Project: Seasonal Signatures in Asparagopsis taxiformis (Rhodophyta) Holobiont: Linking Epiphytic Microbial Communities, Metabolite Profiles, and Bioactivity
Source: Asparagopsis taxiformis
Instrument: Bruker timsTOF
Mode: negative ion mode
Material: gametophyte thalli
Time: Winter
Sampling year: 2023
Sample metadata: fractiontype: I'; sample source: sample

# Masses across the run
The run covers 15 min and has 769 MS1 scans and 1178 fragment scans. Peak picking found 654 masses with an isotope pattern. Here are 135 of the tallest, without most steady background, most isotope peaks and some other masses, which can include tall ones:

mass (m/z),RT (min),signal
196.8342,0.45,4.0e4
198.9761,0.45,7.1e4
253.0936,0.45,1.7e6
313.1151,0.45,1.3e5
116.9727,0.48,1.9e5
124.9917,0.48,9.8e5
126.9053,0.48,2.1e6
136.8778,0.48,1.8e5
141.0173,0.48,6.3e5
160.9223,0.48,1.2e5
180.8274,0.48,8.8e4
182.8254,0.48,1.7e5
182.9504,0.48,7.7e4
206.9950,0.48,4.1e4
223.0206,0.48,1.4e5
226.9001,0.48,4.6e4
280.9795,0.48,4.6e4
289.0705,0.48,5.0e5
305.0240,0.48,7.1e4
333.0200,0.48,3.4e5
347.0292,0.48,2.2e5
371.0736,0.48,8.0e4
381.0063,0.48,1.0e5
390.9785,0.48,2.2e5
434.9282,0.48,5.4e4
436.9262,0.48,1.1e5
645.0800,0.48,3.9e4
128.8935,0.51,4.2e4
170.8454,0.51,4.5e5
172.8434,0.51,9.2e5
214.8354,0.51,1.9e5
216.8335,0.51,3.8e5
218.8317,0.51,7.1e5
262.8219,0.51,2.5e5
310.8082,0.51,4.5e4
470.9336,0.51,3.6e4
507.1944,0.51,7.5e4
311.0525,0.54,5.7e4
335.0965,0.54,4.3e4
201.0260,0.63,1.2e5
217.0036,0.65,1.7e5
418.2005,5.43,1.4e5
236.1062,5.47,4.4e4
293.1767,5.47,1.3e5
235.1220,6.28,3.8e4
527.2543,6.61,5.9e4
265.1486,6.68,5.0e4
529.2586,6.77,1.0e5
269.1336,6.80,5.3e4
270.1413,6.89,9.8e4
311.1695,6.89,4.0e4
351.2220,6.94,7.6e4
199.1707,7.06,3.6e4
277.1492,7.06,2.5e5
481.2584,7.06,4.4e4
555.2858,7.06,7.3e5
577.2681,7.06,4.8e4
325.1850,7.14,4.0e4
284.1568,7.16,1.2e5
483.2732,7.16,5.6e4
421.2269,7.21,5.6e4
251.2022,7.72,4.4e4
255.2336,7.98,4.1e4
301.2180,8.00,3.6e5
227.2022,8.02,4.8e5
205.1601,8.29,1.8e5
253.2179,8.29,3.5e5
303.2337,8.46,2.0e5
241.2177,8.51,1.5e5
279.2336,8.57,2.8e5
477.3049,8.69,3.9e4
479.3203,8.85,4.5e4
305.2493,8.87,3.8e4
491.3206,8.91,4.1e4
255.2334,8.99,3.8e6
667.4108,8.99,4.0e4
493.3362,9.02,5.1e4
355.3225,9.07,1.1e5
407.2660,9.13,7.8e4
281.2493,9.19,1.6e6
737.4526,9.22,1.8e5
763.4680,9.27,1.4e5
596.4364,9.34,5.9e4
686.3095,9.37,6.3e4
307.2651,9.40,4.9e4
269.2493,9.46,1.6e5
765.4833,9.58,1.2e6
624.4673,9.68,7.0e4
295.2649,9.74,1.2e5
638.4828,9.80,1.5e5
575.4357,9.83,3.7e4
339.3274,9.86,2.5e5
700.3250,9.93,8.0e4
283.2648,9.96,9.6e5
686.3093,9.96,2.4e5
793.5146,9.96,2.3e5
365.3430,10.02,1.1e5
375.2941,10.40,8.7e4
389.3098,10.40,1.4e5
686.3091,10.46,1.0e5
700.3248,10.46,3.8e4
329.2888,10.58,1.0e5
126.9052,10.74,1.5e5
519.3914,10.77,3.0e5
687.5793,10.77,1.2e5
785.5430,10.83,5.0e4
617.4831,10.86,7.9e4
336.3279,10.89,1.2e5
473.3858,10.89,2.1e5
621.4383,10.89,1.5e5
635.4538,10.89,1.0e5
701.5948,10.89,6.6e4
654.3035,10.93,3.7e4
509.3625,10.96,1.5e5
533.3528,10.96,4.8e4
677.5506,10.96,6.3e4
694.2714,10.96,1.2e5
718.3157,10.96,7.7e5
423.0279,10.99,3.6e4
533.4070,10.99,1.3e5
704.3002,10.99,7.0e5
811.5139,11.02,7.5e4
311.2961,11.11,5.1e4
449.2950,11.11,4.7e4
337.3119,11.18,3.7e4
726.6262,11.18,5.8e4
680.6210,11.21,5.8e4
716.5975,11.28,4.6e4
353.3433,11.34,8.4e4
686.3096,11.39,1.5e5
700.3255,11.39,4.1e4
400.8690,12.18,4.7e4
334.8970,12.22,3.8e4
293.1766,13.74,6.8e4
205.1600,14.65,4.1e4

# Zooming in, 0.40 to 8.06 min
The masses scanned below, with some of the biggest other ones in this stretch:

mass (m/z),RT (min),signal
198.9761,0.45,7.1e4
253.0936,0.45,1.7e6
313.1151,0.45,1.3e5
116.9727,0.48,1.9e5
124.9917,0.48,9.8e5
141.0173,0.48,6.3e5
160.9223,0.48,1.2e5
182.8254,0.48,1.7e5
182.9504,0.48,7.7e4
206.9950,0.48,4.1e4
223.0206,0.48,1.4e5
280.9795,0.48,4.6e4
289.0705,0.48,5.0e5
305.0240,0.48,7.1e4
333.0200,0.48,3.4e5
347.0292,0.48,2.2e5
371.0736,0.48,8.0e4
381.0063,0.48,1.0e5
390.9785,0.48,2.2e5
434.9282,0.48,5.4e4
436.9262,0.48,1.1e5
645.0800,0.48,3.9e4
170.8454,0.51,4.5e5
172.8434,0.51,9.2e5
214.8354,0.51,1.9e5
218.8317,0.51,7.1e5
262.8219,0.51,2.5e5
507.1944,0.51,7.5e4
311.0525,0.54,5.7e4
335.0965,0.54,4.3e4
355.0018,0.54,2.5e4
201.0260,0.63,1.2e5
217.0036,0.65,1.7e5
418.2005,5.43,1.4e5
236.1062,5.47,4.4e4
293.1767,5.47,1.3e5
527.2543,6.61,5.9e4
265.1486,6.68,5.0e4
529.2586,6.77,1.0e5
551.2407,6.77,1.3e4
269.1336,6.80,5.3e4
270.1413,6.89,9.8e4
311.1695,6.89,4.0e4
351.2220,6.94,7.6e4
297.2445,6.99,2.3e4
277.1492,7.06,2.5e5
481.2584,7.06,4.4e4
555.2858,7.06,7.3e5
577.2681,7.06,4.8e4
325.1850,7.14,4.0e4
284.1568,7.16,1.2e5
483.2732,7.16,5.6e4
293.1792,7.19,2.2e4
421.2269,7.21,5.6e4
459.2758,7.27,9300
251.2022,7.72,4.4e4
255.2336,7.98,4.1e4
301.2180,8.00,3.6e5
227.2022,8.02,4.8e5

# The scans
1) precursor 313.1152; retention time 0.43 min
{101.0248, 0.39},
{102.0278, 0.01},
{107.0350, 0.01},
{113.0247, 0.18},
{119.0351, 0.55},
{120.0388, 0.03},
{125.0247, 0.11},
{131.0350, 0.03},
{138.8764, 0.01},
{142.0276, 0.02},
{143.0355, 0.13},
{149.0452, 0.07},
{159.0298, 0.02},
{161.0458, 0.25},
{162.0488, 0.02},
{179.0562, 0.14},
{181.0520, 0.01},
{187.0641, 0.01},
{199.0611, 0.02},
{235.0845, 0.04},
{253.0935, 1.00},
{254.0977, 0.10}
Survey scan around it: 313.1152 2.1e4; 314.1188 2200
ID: Ion C11H21O10-, likely [M+CH3COO]- of C9H18O8; structure open.
Annotated peaks: 253.0935 = C9H17O8- (C2H4O2 lost) | 179.0562 = C6H11O6- | 161.0458 = C6H9O5- | 149.0452 = C5H9O5- | 143.0355 = C6H7O4- | 125.0247 = C6H5O3- | 119.0351 = C4H7O4- | 113.0247 = C5H5O3- | 101.0248 = C4H5O3-
Candidates for C9H18O8 [M+CH3COO]-, with the chance of each: 3-(2,3-dihydroxypropoxy)-6-(hydroxymethyl)oxane-2,4,5-triol, OCC(O)COC1C(O)OC(CO)C(O)C1O (0.19) | OCC(O)COC1OC(CO)C(O)C(O)C1O (0.12) | 2-(alpha-galactosyl)glycerol, OCC(CO)OC1OC(CO)C(O)C(O)C1O (0.09) | 6-(2,3-dihydroxypropoxymethyl)oxane-2,3,4,5-tetrol, OCC(O)COCC1OC(O)C(O)C(O)C1O (0.03) | other (0.57)

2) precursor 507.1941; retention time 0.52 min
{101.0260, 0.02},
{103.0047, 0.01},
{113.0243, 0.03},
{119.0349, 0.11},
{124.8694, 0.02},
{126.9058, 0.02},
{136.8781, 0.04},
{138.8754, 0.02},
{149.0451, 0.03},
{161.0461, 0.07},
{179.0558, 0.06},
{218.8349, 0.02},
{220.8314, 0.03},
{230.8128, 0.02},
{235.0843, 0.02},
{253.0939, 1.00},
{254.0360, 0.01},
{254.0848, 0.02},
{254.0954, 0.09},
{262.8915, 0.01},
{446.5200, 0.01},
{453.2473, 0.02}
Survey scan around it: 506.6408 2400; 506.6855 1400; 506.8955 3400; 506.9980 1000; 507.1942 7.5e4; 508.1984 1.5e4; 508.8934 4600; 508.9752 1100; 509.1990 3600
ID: The ion is C18H35O16-.
Annotated peaks: 253.0939 = C9H17O8- | 179.0558 = C6H11O6- | 161.0461 = C6H9O5- | 119.0349 = C4H7O4-

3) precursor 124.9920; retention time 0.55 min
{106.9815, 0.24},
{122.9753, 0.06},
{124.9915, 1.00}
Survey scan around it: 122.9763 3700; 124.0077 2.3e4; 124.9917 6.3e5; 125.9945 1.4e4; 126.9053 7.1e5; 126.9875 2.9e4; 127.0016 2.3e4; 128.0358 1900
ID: Ion C2H5O4S-, likely [M-H]- of C2H6O4S; structure open.
Annotated peaks: 124.9915 = C2H5O4S- (precursor) | 106.9815 = C2H3O3S- (H2O lost)
Candidates for C2H6O4S [M-H]-, with the chance of each: Isethionic acid, O=S(=O)(O)CCO (0.50) | 1-hydroxyethane-1-sulfonic acid, CC(O)S(=O)(=O)O (0.05) | other (0.45)

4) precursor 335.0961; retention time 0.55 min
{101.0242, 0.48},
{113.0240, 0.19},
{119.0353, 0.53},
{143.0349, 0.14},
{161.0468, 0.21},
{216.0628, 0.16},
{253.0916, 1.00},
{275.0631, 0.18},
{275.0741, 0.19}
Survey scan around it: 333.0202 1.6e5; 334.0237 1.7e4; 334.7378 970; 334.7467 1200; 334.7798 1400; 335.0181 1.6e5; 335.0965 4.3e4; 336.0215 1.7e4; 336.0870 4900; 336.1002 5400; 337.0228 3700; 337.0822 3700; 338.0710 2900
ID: The ion is C11H20NaO10-. Another ion of the same compound would help confirm this. The spectrum may be mixed.

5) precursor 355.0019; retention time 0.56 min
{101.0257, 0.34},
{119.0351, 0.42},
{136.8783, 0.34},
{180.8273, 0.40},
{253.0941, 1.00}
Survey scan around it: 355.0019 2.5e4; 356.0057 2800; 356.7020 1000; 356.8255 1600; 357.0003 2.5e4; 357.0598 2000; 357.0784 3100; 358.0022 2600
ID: Ion formula probably C9H17BrNaO8-. Another ion of the same compound would help confirm this.

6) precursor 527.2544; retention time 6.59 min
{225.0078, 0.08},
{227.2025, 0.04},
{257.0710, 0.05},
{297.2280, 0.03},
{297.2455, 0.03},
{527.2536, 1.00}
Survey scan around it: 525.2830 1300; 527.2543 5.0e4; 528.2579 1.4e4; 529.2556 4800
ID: Lipid SQMG 14:0 (C23H44O11S, [M-H]-); chains and positions are not fixed.
Annotated peaks: 527.2536 = C23H43O11S- (precursor) | 257.0710 = C8H17O7S- | 227.2025 = C14H27O2- | 225.0078 = C6H9O7S-

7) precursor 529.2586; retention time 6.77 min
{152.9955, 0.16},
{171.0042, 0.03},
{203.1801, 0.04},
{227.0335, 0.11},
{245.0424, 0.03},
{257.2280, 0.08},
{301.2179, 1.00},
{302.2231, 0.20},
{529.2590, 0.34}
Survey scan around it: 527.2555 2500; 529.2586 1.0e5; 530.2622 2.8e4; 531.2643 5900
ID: [M-H]- of LPG 20:5, C26H43O9P (rule-based lipid annotation).
Annotated peaks: 529.2590 = C26H42O9P- (precursor) | 301.2179 = C20H29O2- | 257.2280 = C19H29- | 227.0335 = C6H12O7P- | 203.1801 = C15H23- | 152.9955 = C3H6O5P-

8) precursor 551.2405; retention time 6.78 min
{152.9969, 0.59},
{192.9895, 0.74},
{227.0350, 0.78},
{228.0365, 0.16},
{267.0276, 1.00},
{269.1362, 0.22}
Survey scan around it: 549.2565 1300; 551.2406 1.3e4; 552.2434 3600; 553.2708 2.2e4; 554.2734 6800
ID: Appears at about the same time as scan 7, and the two masses fit one molecule, C26H43O9P, as [M-H]- there and [M+Na-2H]- here. Probably LPG 20:5, C26H43O9P, as [M+Na-2H]-. Another ion of the same compound would help confirm this.
Annotated peaks: 269.1362 = C12H22NaO5- | 227.0350 = C13H7O4-

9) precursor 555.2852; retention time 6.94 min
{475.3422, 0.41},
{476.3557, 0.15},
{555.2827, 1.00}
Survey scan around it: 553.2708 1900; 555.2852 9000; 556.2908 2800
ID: The ion is C25H47O11S-. A better scan would help confirm this.

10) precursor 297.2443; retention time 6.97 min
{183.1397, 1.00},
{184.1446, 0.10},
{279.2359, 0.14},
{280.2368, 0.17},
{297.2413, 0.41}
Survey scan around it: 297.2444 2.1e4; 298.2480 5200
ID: Probably FA 18:1;O, C18H34O3, as [M-H]-. A better scan would help confirm this.
Annotated peaks: 297.2413 = C18H33O3- (precursor) | 183.1397 = C11H19O2-

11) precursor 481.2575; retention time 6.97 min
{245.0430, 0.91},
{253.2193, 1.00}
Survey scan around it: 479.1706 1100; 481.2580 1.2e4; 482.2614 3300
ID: The ion is C22H42O9P-. A better scan would help confirm this.

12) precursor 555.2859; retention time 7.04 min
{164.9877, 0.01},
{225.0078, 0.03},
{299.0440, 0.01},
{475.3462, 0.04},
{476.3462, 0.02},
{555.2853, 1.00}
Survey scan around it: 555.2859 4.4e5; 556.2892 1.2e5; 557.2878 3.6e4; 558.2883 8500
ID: Ion C25H47O11S-, likely [M-H]- of C25H48O11S; structure open.

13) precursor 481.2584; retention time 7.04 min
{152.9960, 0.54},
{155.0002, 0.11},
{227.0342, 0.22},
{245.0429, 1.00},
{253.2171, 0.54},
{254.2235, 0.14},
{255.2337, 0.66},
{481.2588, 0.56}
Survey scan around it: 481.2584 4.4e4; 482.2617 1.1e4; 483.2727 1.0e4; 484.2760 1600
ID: Fragments are those of a lysophosphatidylglycerol. Mass fits LPG 16:1, C22H43O9P, as [M-H]-.
Annotated peaks: 481.2588 = C22H42O9P- (precursor) | 255.2337 = C16H31O2- | 253.2171 = C16H29O2- | 245.0429 = C6H14O8P- | 152.9960 = C3H6O5P-

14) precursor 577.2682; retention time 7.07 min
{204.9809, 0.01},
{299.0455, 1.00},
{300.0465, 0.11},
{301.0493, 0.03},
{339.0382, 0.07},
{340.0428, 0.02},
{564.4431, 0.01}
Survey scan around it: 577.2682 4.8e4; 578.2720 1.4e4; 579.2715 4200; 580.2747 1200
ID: Comes out with scan 12, and the two masses fit one molecule, C25H48O11S, as [M-H]- there and [M+Na-2H]- here. A weak lead: SQMG 16:0, C25H48O11S, [M+Na-2H]-. Another ion of the same compound would help confirm this.
Annotated peaks: 299.0455 = C9H15O9S-

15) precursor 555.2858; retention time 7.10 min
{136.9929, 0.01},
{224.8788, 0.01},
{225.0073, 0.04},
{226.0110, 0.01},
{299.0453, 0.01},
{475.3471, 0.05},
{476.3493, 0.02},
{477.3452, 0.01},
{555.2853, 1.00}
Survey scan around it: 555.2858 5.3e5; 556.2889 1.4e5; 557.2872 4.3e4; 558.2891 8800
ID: Comes out with scan 14, and the two masses fit one molecule, C25H48O11S, as [M+Na-2H]- there and [M-H]- here. That would make the ion C25H47O11S-.

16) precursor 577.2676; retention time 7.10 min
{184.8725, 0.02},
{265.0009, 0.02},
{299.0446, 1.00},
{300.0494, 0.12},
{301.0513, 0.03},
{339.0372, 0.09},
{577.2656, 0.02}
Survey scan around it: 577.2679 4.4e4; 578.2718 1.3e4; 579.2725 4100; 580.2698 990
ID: Appears at about the same time as scan 12, and together they fit one molecule, C25H48O11S, as [M-H]- there and [M+Na-2H]- here. A weak lead: SQMG 16:0, C25H48O11S, [M+Na-2H]-. Another ion of the same compound would help confirm this.
Annotated peaks: 577.2656 = C25H46NaO11S- (precursor) | 339.0372 = C9H16NaO10S- | 299.0446 = C9H15O9S-

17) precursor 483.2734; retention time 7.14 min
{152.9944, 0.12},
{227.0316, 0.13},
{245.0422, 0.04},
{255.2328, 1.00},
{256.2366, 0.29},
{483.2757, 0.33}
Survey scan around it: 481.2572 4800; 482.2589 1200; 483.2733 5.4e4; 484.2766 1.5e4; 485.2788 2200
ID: A weak lead: LPG 16:0, C22H45O9P, [M-H]-. A better scan would help confirm this.
Annotated peaks: 483.2757 = C22H44O9P- (precursor) | 255.2328 = C16H31O2-

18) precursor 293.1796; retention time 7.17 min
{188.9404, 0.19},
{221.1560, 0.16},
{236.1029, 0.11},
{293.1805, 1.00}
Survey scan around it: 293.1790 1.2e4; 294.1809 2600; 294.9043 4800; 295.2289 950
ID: The ion is C14H29O4S-. A better scan would help confirm this.

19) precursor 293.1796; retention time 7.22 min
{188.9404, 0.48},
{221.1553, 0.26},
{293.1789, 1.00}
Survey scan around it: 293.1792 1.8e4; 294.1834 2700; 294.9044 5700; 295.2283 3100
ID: The ion is C14H29O4S-. A better scan would help confirm this.

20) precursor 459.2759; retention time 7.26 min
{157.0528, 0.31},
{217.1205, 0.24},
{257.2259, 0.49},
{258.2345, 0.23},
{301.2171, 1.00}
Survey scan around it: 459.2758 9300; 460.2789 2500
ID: Ion formula probably C27H39O6-.
Annotated peaks: 301.2171 = C20H29O2- | 258.2345 = C19H30-•

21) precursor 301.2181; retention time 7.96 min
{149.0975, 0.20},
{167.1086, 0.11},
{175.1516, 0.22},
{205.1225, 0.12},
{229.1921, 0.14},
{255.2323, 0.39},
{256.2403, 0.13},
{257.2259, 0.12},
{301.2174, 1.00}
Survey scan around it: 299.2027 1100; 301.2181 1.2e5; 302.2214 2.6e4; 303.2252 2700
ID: Ion formula probably C20H29O2-.

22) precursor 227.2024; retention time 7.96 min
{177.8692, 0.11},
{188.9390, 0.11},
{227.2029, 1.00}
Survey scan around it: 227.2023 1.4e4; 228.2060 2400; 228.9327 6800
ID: The ion is C14H27O2-. A better scan would help confirm this.

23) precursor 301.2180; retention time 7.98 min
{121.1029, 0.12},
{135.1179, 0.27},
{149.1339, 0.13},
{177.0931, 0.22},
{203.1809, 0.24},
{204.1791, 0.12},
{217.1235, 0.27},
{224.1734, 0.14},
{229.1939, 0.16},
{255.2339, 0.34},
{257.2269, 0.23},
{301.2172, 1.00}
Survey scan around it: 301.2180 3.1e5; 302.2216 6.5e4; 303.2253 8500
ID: Ion formula probably C20H29O2-.
Annotated peaks: 301.2172 = C20H29O2- (precursor) | 257.2269 = C19H29- (CO2 lost) | 217.1235 = C14H17O2- (C6H12 lost) | 203.1809 = C15H23- (C5H6O2 lost) | 177.0931 = C11H13O2- | 149.1339 = C11H17- | 135.1179 = C10H15- | 121.1029 = C9H13-

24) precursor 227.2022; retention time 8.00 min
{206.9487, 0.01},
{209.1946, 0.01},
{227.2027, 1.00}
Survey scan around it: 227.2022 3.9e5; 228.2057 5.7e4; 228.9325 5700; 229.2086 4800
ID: Ion formula probably C14H27O2-. A better scan would help confirm this.

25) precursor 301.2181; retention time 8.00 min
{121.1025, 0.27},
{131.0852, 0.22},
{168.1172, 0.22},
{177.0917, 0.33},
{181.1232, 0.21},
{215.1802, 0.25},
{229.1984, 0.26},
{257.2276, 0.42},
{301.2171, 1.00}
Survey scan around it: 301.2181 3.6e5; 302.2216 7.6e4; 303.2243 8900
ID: A weak lead: FA 20:5, C20H30O2, [M-H]-.
Annotated peaks: 301.2171 = C20H29O2- (precursor) | 257.2276 = C19H29- (CO2 lost) | 215.1802 = C16H23- (C4H6O2 lost) | 181.1232 = C11H17O2- | 177.0917 = C11H13O2- | 121.1025 = C9H13-

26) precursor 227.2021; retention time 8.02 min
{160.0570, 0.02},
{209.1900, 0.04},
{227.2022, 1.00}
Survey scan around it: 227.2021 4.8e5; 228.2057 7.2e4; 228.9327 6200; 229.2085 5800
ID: The ion is C14H27O2-. A better scan would help confirm this.

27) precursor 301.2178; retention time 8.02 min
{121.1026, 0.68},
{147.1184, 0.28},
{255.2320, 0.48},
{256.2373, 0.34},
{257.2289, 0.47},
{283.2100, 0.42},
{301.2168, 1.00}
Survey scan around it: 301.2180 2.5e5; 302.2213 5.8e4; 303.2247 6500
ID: Ion C20H29O2-, likely [M-H]- of C20H30O2; structure open.

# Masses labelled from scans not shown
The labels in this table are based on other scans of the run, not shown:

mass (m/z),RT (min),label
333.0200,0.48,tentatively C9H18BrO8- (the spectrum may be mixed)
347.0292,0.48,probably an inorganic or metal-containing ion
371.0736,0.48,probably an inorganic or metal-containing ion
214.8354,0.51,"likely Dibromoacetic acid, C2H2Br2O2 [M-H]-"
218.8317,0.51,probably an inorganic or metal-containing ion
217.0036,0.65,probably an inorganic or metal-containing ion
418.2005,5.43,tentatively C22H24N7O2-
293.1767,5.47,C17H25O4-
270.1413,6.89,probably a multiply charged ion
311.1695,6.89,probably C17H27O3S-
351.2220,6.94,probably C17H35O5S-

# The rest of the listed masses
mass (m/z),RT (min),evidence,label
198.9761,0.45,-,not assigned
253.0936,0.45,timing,probably [M-H]- of the molecule that gives 313.1151 (C9H18O8)
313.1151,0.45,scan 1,probably C9H18O8 [M+CH3COO]-
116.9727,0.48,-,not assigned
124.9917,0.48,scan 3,probably C2H6O4S [M-H]-
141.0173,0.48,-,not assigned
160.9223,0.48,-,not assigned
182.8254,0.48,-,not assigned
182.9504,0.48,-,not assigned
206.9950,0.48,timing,probably [M-H+CH3COONa]- of the molecule that gives 124.9917 (C2H6O4S)
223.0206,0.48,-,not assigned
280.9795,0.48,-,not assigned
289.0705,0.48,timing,probably [M+Cl]- of the molecule that gives 313.1151 (C9H18O8)
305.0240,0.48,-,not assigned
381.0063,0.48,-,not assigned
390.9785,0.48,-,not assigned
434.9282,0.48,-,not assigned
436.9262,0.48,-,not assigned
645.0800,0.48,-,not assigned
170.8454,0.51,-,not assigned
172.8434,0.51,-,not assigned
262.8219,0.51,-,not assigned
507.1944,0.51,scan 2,C18H35O16-
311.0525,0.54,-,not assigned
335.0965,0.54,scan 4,probably C11H20NaO10- (the spectrum may be mixed)
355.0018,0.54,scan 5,tentatively C9H17BrNaO8-
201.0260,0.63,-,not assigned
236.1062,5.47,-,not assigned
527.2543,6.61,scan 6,"SQMG 14:0, C23H44O11S [M-H]-"
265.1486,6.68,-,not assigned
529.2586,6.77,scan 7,"LPG 20:5, C26H43O9P [M-H]-"
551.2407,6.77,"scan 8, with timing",probably [M+Na-2H]- of the molecule that gives 529.2586 (LPG 20:5)
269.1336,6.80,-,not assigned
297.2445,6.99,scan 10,"likely FA 18:1;O, C18H34O3 [M-H]-"
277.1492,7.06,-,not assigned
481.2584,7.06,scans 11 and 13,"LPG 16:1, C22H43O9P [M-H]-"
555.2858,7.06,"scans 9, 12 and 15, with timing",probably [M-H]- of the molecule that gives 577.2681 (tentatively SQMG 16:0)
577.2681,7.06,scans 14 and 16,"tentatively SQMG 16:0, C25H48O11S [M+Na-2H]-"
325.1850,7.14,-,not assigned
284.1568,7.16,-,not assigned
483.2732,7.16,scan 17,"tentatively LPG 16:0, C22H45O9P [M-H]-"
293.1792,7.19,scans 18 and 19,probably C14H29O4S-
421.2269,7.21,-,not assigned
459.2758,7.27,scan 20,tentatively C27H39O6-
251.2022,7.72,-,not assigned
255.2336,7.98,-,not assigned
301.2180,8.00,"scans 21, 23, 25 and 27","tentatively FA 20:5, C20H30O2 [M-H]-"
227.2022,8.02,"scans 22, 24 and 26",probably C14H27O2-

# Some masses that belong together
- At 0.45 min, 3 masses probably come from one molecule, C9H18O8: 313.1151 [M+CH3COO]-, 253.0936 [M-H]- and 289.0705 [M+Cl]-.
- At 0.48 min, 2 masses probably come from one molecule, C2H6O4S: 124.9917 [M-H]- and 206.9950 [M-H+CH3COONa]-.
- At 6.77 min, 2 masses probably come from one molecule, LPG 20:5 (C26H43O9P): 529.2586 [M-H]- and 551.2407 [M+Na-2H]-.
- At 7.06 min, 2 masses probably come from one molecule, tentatively SQMG 16:0 (C25H48O11S): 577.2681 [M+Na-2H]- and 555.2858 [M-H]-.